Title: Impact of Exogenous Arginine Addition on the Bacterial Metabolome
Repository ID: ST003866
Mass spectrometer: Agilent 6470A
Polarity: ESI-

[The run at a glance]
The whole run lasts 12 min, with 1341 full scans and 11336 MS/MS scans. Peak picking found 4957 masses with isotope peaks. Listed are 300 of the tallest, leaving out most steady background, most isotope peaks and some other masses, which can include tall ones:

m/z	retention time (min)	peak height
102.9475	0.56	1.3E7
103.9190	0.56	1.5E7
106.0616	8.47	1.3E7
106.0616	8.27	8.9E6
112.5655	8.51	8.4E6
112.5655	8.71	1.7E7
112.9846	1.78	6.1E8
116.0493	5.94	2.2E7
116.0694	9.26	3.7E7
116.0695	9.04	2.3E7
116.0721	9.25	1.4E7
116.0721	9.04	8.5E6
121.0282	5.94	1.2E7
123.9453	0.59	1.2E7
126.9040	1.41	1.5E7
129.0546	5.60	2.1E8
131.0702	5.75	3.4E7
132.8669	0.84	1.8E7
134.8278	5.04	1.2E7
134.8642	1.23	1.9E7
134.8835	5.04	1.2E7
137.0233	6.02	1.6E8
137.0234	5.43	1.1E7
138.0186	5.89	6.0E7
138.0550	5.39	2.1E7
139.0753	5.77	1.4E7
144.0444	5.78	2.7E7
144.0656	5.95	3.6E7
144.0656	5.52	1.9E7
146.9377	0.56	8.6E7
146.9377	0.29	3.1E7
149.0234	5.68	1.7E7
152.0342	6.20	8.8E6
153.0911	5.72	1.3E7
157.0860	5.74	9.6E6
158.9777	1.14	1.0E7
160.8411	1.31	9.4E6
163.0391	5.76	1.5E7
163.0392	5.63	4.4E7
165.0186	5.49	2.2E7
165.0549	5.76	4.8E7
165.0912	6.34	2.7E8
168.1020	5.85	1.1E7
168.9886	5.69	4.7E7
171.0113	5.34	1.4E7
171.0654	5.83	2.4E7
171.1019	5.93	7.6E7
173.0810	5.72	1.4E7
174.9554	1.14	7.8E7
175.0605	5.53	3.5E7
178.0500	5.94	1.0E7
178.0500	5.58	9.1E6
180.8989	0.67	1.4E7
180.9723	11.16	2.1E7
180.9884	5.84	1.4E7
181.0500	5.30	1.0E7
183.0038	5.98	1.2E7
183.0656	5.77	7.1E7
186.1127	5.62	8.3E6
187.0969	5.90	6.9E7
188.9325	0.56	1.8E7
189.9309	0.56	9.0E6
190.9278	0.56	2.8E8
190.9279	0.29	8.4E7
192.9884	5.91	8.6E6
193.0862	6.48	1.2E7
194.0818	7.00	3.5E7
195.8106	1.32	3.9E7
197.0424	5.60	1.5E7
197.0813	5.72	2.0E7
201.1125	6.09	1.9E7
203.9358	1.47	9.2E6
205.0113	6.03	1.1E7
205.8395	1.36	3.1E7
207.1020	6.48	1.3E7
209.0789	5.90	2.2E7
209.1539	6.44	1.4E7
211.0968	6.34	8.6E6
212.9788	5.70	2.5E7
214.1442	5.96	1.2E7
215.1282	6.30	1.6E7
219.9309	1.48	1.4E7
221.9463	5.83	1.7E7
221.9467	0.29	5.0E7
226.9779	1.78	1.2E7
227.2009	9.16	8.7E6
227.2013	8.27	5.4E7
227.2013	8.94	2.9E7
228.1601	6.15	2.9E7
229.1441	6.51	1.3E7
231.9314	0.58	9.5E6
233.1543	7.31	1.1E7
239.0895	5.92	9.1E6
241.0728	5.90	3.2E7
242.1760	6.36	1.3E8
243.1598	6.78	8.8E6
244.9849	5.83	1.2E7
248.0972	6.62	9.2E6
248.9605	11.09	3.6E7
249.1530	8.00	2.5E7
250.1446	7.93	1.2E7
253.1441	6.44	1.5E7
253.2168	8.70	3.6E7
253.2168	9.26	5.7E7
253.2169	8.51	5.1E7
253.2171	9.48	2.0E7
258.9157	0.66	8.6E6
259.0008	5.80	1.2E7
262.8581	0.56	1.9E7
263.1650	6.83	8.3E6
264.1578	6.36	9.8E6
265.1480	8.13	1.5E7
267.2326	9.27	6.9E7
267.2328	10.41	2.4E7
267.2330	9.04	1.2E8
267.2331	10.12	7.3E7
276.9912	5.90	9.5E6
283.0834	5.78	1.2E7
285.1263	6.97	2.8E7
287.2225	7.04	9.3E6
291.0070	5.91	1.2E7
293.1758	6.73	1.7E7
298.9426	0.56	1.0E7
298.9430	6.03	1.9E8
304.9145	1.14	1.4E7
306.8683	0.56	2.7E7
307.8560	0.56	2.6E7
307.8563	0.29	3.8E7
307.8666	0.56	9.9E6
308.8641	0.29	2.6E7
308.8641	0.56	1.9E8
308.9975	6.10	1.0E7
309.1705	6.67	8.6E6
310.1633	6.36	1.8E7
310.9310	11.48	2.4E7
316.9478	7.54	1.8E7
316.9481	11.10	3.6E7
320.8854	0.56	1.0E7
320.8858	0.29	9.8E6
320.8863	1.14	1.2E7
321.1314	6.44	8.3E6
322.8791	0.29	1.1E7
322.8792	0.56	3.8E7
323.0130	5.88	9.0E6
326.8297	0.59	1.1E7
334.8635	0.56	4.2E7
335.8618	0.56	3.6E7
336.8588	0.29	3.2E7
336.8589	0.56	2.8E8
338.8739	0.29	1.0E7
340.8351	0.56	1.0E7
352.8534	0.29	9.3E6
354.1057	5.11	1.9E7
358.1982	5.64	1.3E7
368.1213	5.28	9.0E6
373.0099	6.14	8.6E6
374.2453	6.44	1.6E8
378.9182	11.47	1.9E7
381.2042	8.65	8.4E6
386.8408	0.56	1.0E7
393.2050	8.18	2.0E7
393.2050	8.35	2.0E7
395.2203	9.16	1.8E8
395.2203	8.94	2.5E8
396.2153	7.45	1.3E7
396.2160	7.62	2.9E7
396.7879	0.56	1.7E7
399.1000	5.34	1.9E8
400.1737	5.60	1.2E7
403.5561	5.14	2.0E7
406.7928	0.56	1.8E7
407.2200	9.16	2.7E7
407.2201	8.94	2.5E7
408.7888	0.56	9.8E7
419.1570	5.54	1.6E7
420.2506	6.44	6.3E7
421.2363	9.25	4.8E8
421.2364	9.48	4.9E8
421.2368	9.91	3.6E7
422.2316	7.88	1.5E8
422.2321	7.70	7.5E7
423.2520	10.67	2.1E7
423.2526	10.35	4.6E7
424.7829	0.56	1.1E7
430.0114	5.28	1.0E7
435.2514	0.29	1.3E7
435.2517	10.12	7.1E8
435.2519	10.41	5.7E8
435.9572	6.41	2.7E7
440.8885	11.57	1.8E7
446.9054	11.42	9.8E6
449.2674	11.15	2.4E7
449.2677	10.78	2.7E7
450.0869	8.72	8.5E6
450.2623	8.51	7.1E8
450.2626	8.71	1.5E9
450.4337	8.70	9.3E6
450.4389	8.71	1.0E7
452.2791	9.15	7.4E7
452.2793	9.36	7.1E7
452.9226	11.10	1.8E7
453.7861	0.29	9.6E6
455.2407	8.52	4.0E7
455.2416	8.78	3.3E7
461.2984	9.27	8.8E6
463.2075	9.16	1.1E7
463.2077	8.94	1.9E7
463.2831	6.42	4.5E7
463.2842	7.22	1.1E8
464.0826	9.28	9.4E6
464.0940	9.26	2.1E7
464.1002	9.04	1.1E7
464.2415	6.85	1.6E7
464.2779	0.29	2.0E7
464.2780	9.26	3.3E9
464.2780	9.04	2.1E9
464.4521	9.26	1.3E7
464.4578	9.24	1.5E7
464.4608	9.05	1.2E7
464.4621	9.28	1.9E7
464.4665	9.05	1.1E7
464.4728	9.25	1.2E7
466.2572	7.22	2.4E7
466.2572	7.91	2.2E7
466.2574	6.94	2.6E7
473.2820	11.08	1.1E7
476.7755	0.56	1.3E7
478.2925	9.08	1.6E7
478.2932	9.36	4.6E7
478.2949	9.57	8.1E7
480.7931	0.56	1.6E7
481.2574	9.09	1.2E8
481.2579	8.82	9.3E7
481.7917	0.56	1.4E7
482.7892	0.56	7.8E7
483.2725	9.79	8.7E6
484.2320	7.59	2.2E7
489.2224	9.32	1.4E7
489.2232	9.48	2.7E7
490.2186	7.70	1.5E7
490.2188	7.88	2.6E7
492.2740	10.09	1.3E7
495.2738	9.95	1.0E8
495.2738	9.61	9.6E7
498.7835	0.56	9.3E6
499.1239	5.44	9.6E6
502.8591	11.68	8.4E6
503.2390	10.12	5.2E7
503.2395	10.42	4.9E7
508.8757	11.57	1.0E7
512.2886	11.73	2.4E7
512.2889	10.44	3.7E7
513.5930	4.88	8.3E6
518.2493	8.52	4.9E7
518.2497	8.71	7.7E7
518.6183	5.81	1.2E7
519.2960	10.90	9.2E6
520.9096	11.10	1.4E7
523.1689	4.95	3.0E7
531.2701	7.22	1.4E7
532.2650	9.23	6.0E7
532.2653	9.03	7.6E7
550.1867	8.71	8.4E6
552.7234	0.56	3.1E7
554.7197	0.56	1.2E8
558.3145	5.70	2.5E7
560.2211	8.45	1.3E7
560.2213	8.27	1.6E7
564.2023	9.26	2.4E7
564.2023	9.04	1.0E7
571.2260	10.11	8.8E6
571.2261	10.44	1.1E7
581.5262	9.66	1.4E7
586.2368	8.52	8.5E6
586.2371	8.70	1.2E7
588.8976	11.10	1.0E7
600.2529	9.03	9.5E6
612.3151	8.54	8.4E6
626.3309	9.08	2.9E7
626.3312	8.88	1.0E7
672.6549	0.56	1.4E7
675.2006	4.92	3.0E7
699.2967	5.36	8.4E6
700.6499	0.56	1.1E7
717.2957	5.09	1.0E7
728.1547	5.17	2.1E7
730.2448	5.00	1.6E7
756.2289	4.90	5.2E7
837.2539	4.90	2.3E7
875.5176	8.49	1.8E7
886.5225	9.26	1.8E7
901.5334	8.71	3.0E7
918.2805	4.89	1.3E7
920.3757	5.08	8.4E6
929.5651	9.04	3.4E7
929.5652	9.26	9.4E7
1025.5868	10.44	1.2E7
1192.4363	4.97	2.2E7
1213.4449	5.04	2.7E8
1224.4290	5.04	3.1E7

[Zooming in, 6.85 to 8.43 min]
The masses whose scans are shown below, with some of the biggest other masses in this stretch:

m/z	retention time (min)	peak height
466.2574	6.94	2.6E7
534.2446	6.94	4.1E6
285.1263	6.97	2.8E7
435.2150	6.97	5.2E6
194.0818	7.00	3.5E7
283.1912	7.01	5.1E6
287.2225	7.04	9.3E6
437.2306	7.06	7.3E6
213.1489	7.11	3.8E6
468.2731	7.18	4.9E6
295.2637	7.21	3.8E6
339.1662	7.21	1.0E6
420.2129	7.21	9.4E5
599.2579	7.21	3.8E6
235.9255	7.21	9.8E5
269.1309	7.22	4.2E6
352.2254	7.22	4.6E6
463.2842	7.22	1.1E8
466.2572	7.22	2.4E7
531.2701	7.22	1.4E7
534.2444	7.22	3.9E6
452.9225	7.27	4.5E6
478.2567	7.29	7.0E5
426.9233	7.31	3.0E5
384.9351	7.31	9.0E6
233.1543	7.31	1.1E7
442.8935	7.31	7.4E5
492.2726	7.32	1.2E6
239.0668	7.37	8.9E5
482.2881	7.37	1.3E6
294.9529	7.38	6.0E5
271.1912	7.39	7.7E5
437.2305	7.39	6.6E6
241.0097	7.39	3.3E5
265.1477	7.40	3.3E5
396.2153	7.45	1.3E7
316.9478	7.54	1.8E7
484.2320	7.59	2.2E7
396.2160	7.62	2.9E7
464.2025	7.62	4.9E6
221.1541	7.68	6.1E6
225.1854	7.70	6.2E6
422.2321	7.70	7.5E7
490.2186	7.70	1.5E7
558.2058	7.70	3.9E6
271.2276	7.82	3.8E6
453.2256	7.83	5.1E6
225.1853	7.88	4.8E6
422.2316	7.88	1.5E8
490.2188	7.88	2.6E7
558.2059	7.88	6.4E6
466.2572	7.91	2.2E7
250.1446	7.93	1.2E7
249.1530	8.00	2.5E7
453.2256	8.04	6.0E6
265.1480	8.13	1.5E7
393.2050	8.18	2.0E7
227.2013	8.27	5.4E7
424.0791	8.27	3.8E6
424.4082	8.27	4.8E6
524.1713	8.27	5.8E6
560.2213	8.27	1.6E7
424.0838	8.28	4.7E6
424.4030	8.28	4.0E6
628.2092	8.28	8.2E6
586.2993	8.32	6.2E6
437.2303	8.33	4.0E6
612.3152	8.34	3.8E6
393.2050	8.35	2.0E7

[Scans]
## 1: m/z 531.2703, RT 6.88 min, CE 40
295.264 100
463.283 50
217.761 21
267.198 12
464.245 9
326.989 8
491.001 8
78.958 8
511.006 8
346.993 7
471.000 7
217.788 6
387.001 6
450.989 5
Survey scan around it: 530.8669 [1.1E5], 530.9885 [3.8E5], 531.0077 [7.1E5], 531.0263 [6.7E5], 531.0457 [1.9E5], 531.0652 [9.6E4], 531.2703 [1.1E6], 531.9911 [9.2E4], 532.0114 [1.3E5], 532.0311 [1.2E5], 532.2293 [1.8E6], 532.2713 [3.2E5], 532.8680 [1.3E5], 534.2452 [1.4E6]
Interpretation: Likely formula C23H45O7P ([M-H+HCOONa]-, ion C24H45NaO9P-). Another ion of the same compound would help confirm this. The spectrum may be mixed.
Peaks: 78.958 O3P-; 295.264 C19H35O2-

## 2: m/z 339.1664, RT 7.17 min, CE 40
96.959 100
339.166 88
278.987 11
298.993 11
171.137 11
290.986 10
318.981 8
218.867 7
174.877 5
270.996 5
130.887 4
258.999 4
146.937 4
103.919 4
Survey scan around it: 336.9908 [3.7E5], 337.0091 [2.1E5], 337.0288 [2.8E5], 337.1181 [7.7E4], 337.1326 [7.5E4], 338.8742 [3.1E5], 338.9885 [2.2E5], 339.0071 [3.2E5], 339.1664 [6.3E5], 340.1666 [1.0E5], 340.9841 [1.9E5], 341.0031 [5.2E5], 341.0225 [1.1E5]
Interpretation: Likely formula C15H32O4S2 ([M-H]-, ion C15H31O4S2-). A better scan would help confirm this. The spectrum may be mixed.
Candidates for C15H32O4S2 [M-H]-, with the chance of each: CCCCCCCCCCCCSCCCOS(=O)(=O)O (in silico): 14%; something else: 86%
Peaks: 96.959 HO4S-; 171.137 C10H19O2- loss of C5H12O2S2; 339.166 precursor

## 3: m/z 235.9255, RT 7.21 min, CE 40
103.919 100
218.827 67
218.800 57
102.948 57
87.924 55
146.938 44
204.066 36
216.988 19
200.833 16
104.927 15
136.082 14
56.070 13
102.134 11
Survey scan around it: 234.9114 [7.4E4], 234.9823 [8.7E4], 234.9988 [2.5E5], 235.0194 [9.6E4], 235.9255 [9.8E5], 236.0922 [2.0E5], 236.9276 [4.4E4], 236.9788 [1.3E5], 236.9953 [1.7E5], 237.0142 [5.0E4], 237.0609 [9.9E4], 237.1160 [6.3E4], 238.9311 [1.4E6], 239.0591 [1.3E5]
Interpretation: Reads as inorganic or metal-containing ion.

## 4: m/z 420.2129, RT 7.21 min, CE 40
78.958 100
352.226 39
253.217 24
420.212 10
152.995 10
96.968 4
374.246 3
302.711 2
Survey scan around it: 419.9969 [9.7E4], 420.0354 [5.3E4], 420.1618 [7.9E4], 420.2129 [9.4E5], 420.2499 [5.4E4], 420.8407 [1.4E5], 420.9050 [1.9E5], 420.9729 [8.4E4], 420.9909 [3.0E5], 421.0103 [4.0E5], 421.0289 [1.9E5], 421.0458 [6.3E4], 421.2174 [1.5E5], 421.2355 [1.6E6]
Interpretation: Candidate ion formulas, none certain: C19H35NO7P- 0.58. The first would be C19H36NO7P as [M-H]-. Under C19H35NO7P-: fragment formulas: 253.217 C16H29O2-, 152.995 C3H6O5P-, 78.958 O3P-. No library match.

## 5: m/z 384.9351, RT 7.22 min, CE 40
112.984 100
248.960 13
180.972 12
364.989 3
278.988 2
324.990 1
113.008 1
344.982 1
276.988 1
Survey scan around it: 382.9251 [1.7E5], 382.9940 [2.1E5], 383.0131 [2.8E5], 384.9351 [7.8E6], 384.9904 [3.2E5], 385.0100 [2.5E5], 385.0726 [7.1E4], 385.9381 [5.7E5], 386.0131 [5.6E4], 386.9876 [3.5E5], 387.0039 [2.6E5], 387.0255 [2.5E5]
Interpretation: Likely salt cluster ion: C6O6F9Na2-.

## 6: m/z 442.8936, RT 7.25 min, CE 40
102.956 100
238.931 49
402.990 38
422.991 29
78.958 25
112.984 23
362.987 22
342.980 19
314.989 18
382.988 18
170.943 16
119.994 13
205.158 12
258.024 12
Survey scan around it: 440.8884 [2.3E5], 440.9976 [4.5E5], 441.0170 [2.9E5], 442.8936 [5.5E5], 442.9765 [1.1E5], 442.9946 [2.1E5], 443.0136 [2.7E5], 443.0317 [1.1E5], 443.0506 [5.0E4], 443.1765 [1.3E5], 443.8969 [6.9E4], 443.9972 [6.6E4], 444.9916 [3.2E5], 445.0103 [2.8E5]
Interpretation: Reads as inorganic or metal-containing ion. The spectrum may be mixed.

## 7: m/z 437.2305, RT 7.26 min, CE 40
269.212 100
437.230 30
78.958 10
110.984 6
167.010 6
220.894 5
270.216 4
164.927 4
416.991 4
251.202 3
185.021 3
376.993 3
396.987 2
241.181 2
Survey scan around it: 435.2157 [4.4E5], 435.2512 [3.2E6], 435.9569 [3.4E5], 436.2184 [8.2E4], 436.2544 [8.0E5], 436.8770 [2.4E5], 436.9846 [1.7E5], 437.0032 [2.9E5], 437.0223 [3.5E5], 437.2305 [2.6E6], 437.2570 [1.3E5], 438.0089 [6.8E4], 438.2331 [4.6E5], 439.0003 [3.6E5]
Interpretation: Likely formula C20H39O8P ([M-H]-, ion C20H38O8P-).
Peaks: 78.958 O3P-; 110.984 CH4O4P-; 167.010 C4H8O5P-; 269.212 C16H29O3- loss of C4H9O5P; 437.230 precursor

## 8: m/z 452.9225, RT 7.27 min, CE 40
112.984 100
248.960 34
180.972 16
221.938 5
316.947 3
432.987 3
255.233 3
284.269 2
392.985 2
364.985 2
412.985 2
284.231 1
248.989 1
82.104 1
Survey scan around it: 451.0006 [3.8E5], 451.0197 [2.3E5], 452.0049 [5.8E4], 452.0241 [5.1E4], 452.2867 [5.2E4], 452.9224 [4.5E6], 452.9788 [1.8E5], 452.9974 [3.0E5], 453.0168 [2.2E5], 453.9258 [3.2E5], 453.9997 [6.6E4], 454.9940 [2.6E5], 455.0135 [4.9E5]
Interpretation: Reads as inorganic or metal-containing ion.

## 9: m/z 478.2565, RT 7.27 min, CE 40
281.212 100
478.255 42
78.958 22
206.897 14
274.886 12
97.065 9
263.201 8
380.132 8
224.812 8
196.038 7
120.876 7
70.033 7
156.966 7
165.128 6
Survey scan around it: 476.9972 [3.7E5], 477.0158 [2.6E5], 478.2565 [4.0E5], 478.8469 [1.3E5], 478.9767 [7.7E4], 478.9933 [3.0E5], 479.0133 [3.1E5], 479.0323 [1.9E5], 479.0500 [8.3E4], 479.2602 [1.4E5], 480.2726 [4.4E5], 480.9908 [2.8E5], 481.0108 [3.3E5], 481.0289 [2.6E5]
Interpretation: Likely the lipid PE 17:1 (C22H42NO8P, [M-H]-). The spectrum may be mixed.
Peaks: 78.958 O3P-; 97.065 C6H9O-; 165.128 C11H17O-; 263.201 C17H27O2-; 281.212 C17H29O3- loss of C5H12NO5P; 478.255 precursor

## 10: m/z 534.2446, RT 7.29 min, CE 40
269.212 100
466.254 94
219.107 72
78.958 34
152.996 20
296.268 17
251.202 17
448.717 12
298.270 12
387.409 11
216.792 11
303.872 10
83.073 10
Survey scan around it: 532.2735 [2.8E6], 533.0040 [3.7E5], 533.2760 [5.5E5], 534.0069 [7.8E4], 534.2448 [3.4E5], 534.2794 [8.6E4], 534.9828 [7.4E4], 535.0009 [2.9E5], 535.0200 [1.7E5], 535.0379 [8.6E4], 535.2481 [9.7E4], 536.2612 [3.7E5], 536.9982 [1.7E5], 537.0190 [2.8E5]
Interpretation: Tentatively the lipid PE 16:0 (C21H42NO8P, [M-H+HCOONa]-). Another ion of the same compound would help confirm this.
Peaks: 78.958 O3P-; 251.202 C16H27O2-; 269.212 C16H29O3-

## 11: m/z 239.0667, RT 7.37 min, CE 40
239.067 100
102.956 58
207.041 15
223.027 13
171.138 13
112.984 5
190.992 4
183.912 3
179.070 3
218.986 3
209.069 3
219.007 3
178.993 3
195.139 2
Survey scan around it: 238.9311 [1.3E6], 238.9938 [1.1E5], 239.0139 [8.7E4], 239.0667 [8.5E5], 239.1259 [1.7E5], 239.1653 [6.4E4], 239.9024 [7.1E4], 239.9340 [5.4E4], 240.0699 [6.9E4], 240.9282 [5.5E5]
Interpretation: Ion formula probably C10H11N2O5-. The spectrum may be mixed.

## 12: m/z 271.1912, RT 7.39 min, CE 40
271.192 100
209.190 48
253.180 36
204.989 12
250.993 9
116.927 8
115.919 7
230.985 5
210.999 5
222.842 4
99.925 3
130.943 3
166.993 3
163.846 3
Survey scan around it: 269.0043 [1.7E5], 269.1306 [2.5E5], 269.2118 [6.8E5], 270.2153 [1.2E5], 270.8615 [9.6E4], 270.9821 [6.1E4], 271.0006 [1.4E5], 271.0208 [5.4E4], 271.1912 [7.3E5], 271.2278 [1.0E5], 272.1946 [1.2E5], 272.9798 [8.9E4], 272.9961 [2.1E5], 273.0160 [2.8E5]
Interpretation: Tentatively the lipid FA 15:1;O2 (C15H28O4, [M-H]-).
Peaks: 209.190 C14H25O- loss of CH2O3; 253.180 C15H25O3- loss of H2O; 271.192 precursor

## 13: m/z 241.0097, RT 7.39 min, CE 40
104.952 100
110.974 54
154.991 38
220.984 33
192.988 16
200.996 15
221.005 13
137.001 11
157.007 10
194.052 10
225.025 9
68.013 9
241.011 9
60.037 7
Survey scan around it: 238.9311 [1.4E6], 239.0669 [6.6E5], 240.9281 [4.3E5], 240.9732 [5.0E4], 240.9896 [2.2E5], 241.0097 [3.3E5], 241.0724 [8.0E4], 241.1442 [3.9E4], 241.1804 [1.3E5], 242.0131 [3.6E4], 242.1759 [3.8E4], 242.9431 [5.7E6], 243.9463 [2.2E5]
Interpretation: Ion formula probably C6H4F7O2-. This spectrum alone may not be enough to confirm it. The spectrum may be mixed.

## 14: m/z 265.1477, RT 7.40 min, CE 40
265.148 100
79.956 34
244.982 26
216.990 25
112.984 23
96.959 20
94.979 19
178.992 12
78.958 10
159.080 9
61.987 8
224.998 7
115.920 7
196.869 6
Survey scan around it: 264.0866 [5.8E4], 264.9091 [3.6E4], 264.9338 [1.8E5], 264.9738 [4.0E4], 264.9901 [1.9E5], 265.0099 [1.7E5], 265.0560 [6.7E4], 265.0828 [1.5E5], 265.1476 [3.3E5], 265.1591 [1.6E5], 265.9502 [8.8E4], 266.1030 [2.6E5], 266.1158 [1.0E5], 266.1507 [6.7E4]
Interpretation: Ion formula probably C12H25O4S-. The spectrum may be mixed.

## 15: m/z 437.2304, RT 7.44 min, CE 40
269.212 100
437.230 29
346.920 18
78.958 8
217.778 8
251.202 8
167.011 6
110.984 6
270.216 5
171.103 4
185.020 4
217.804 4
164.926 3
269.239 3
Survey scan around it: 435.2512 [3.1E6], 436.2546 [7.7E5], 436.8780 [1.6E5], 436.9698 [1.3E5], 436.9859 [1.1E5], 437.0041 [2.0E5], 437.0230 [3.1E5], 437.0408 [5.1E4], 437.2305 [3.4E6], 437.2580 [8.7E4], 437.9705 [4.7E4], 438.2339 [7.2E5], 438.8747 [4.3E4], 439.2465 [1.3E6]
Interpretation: Ion formula probably C20H38O8P-.
Peaks: 78.958 O3P-; 110.984 CH4O4P-; 167.011 C4H8O5P-; 171.103 C9H15O3-; 185.020 C4H10O6P-; 251.202 C16H27O2- loss of C4H11O6P; 269.212 C16H29O3- loss of C4H9O5P; 437.230 precursor

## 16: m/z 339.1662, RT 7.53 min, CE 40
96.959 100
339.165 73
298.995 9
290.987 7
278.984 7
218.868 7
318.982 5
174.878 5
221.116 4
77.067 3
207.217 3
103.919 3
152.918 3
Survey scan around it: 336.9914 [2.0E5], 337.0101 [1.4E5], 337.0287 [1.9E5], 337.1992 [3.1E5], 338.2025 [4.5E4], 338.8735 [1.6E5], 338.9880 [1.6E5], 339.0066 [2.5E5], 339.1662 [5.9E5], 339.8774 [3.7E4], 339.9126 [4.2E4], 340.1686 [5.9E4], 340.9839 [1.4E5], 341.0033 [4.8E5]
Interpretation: Likely formula C15H32O4S2 ([M-H]-, ion C15H31O4S2-). Likely class: Organic sulfuric acids and derivatives. The spectrum may be mixed.
Candidates for C15H32O4S2 [M-H]-, with the chance of each: CCCCCCCCCCCCSCCCOS(=O)(=O)O (in silico): 19%; something else: 81%
Peaks: 96.959 HO4S-; 339.165 precursor

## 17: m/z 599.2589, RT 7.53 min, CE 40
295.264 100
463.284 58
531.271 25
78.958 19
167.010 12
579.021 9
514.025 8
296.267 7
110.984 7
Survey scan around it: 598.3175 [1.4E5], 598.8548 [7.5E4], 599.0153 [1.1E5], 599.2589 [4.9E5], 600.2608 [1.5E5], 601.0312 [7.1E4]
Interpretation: Candidate ion formulas, none certain: C29H44O11P- 0.25; C36H40O6P- 0.09. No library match.

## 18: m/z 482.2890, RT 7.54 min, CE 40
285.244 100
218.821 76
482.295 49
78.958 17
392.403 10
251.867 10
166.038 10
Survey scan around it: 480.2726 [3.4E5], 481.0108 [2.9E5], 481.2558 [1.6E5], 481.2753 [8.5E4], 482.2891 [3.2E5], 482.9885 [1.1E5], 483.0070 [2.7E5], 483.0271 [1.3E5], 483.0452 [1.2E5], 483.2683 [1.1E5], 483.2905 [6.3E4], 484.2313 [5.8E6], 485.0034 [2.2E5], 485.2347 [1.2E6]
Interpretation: Tentatively the lipid LPE 17:0;O (C22H46NO8P, [M-H]-). A better scan would help confirm this. The spectrum may be mixed.
Peaks: 78.958 O3P-

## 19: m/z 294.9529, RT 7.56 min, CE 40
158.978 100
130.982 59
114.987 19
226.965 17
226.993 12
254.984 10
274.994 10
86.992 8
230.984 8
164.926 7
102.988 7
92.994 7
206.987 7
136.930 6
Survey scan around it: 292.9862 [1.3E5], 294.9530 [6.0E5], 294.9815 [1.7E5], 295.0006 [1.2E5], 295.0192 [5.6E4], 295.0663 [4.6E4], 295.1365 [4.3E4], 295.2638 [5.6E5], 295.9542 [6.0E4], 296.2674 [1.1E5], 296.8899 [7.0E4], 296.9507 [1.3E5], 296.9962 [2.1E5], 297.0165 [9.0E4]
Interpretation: Reads as inorganic or metal-containing ion. The spectrum may be mixed.

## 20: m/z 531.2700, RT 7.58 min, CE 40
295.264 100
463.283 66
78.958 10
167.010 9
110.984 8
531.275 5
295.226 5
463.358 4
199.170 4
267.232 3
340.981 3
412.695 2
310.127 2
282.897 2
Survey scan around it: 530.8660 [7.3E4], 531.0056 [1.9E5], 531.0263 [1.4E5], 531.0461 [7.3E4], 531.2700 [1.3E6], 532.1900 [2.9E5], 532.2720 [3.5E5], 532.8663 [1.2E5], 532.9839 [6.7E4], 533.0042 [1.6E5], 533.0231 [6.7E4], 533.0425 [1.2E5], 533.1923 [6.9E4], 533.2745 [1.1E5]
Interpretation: Likely formula C23H45O7P ([M-H+HCOONa]-, ion C24H45NaO9P-). Another ion of the same compound would help confirm this.
Peaks: 78.958 O3P-; 295.264 C19H35O2-

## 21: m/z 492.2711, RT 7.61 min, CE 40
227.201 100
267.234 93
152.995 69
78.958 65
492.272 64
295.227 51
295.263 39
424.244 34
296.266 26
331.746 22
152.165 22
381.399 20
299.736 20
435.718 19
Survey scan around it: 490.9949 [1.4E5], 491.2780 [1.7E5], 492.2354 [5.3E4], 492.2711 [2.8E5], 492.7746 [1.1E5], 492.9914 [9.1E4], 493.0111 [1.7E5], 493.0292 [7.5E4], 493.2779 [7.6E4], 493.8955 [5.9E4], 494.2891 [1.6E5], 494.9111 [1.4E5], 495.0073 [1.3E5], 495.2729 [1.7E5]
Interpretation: Likely the lipid PE 18:1 (C23H44NO8P, [M-H]-). A better scan would help confirm this. The spectrum may be mixed.
Peaks: 78.958 O3P-; 152.995 C3H6O5P-; 227.201 C14H27O2-; 295.227 C18H31O3- loss of C5H12NO5P; 295.263 C19H35O2- loss of C4H8NO6P; 424.244 C19H39NO7P- loss of C4H4O; 492.272 precursor

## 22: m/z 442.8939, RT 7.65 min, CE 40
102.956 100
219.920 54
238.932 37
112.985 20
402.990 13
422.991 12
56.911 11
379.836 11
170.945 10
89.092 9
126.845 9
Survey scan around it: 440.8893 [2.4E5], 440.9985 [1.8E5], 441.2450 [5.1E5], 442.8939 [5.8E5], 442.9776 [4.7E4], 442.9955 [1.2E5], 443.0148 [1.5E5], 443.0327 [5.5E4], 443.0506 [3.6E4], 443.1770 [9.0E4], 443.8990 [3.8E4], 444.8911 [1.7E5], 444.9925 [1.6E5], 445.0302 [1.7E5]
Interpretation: Reads as inorganic or metal-containing ion.

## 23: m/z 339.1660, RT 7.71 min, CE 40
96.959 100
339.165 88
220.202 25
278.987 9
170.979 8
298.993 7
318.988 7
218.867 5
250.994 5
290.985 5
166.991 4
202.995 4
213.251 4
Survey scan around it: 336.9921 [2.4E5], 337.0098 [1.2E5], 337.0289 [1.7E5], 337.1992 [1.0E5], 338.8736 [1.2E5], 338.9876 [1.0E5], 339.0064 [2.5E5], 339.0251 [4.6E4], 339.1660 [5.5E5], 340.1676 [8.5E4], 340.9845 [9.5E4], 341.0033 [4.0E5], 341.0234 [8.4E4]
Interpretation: Likely formula C15H32O4S2 ([M-H]-, ion C15H31O4S2-).
Candidates for C15H32O4S2 [M-H]-, with the chance of each: CCCCCCCCCCCCSCCCOS(=O)(=O)O (in silico): 19%; something else: 81%
Peaks: 96.959 HO4S-; 170.979 C3H7O4S2- loss of C12H24; 339.165 precursor

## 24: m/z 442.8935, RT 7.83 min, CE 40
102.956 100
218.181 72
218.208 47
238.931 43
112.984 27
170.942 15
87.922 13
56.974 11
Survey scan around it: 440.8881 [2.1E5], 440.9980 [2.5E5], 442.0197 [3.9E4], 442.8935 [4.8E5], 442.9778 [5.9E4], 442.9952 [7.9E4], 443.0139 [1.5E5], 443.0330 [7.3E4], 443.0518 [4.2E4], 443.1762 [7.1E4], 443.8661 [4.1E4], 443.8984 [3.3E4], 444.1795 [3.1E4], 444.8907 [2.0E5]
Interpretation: Reads as inorganic or metal-containing ion.

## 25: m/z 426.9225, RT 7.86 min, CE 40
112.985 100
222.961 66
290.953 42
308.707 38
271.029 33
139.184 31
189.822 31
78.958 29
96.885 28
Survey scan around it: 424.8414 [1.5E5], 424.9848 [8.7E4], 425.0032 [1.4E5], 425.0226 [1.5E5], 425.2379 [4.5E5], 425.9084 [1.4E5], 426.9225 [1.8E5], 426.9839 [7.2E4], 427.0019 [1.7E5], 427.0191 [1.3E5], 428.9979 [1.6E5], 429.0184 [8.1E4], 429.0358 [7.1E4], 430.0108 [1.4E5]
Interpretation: Reads as inorganic or metal-containing ion. The spectrum may be mixed.

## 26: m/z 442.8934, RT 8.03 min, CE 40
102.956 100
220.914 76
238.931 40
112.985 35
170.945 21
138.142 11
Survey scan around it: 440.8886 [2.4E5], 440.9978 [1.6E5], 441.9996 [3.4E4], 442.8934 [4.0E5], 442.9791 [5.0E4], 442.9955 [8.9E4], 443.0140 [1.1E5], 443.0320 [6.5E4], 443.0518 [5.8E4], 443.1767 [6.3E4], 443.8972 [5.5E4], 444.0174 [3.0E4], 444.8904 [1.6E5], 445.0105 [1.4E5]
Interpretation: Reads as inorganic or metal-containing ion. The spectrum may be mixed.

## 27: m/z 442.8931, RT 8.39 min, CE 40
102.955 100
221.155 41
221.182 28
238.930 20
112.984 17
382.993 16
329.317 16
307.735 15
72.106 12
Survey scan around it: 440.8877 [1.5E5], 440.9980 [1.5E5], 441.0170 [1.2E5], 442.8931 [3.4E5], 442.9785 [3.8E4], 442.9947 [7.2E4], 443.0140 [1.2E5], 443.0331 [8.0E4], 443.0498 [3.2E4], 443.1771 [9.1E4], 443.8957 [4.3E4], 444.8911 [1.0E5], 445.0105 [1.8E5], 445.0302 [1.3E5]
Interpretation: Reads as inorganic or metal-containing ion. A better scan would help confirm this. The spectrum may be mixed.

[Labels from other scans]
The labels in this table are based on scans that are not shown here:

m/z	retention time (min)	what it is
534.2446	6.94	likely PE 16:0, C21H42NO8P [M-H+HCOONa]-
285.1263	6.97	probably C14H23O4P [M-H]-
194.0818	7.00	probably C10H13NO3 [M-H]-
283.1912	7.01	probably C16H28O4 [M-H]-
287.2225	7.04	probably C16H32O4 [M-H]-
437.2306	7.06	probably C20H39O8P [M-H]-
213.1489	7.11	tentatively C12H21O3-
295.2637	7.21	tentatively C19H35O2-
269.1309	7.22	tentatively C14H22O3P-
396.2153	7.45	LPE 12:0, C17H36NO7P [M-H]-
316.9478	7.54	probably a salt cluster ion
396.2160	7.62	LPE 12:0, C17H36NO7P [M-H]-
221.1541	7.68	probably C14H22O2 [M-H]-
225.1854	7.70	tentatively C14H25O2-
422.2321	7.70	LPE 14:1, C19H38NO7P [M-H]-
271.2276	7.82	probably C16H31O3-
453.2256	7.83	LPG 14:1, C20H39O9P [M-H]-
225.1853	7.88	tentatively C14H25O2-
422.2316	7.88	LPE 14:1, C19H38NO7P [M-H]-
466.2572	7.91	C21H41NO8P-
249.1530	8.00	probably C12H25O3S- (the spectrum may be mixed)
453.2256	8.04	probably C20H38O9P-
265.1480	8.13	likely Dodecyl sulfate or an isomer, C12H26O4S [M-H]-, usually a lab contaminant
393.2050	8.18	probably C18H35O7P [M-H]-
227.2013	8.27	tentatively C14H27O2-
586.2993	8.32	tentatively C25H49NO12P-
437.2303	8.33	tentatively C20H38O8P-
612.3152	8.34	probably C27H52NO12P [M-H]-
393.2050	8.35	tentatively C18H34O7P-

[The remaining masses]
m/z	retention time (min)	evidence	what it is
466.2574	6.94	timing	probably [M-H]- of the molecule that gives 534.2446 (likely PE 16:0)
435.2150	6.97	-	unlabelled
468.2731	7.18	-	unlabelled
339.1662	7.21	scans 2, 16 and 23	probably C15H32O4S2 [M-H]- (the spectrum may be mixed)
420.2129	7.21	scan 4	unlabelled
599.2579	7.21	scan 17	unlabelled
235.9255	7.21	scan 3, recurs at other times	probably an inorganic or metal-containing ion (perhaps background, or a peak's tail)
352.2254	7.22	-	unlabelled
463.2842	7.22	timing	probably [M-H]- of the molecule that gives 531.2701 (C23H45O7P)
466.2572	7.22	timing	probably [M-H]- of the molecule that gives 534.2444 (tentatively PE 16:0)
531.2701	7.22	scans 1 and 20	probably C23H45O7P [M-H+HCOONa]- (the spectrum may be mixed)
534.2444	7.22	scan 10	tentatively PE 16:0, C21H42NO8P [M-H+HCOONa]-
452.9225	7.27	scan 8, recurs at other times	probably an inorganic or metal-containing ion (perhaps background, or a peak's tail)
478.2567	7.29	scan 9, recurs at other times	likely PE 17:1, C22H42NO8P [M-H]- (the spectrum may be mixed) (perhaps background, or a peak's tail)
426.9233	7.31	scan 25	probably an inorganic or metal-containing ion
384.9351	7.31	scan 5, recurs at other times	probably a salt cluster ion (perhaps background, or a peak's tail)
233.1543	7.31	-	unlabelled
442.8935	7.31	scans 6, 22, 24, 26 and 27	probably an inorganic or metal-containing ion
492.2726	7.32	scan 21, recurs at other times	likely PE 18:1, C23H44NO8P [M-H]- (the spectrum may be mixed) (perhaps background, or a peak's tail)
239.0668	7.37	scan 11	tentatively C10H11N2O5- (the spectrum may be mixed)
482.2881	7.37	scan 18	tentatively LPE 17:0;O, C22H46NO8P [M-H]- (the spectrum may be mixed)
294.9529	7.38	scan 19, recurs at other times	probably an inorganic or metal-containing ion (perhaps background, or a peak's tail)
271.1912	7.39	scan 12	tentatively FA 15:1;O2, C15H28O4 [M-H]-
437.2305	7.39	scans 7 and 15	probably C20H39O8P [M-H]-
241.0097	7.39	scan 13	tentatively C6H4F7O2- (the spectrum may be mixed)
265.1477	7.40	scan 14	tentatively C12H25O4S- (the spectrum may be mixed)
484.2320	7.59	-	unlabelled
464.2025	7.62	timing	probably [M-H+HCOONa]- of the molecule that gives 396.2160 (LPE 12:0)
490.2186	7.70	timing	probably [M-H+HCOONa]- of the molecule that gives 422.2321 (LPE 14:1)
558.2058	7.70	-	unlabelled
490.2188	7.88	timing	probably [M-H+HCOONa]- of the molecule that gives 422.2316 (LPE 14:1)
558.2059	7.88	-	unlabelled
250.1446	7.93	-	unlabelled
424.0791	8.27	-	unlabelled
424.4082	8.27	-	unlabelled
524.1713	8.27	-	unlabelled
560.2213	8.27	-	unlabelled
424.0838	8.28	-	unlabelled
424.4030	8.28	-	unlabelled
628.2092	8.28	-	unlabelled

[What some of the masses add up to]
- At 6.94 min, 2 masses probably come from one molecule, likely PE 16:0 (C21H42NO8P): 534.2446 [M-H+HCOONa]- and 466.2574 [M-H]-.
- At 7.22 min, 2 masses probably come from one molecule, tentatively PE 16:0 (C21H42NO8P): 534.2444 [M-H+HCOONa]- and 466.2572 [M-H]-.
- At 7.22 min, 2 masses probably come from one molecule, C23H45O7P: 531.2701 [M-H+HCOONa]- and 463.2842 [M-H]-.
- At 7.62 min, 2 masses probably come from one molecule, LPE 12:0 (C17H36NO7P): 396.2160 [M-H]- and 464.2025 [M-H+HCOONa]-.
- At 7.70 min, 2 masses probably come from one molecule, LPE 14:1 (C19H38NO7P): 422.2321 [M-H]- and 490.2186 [M-H+HCOONa]-.
- At 7.88 min, 2 masses probably come from one molecule, LPE 14:1 (C19H38NO7P): 422.2316 [M-H]- and 490.2188 [M-H+HCOONa]-.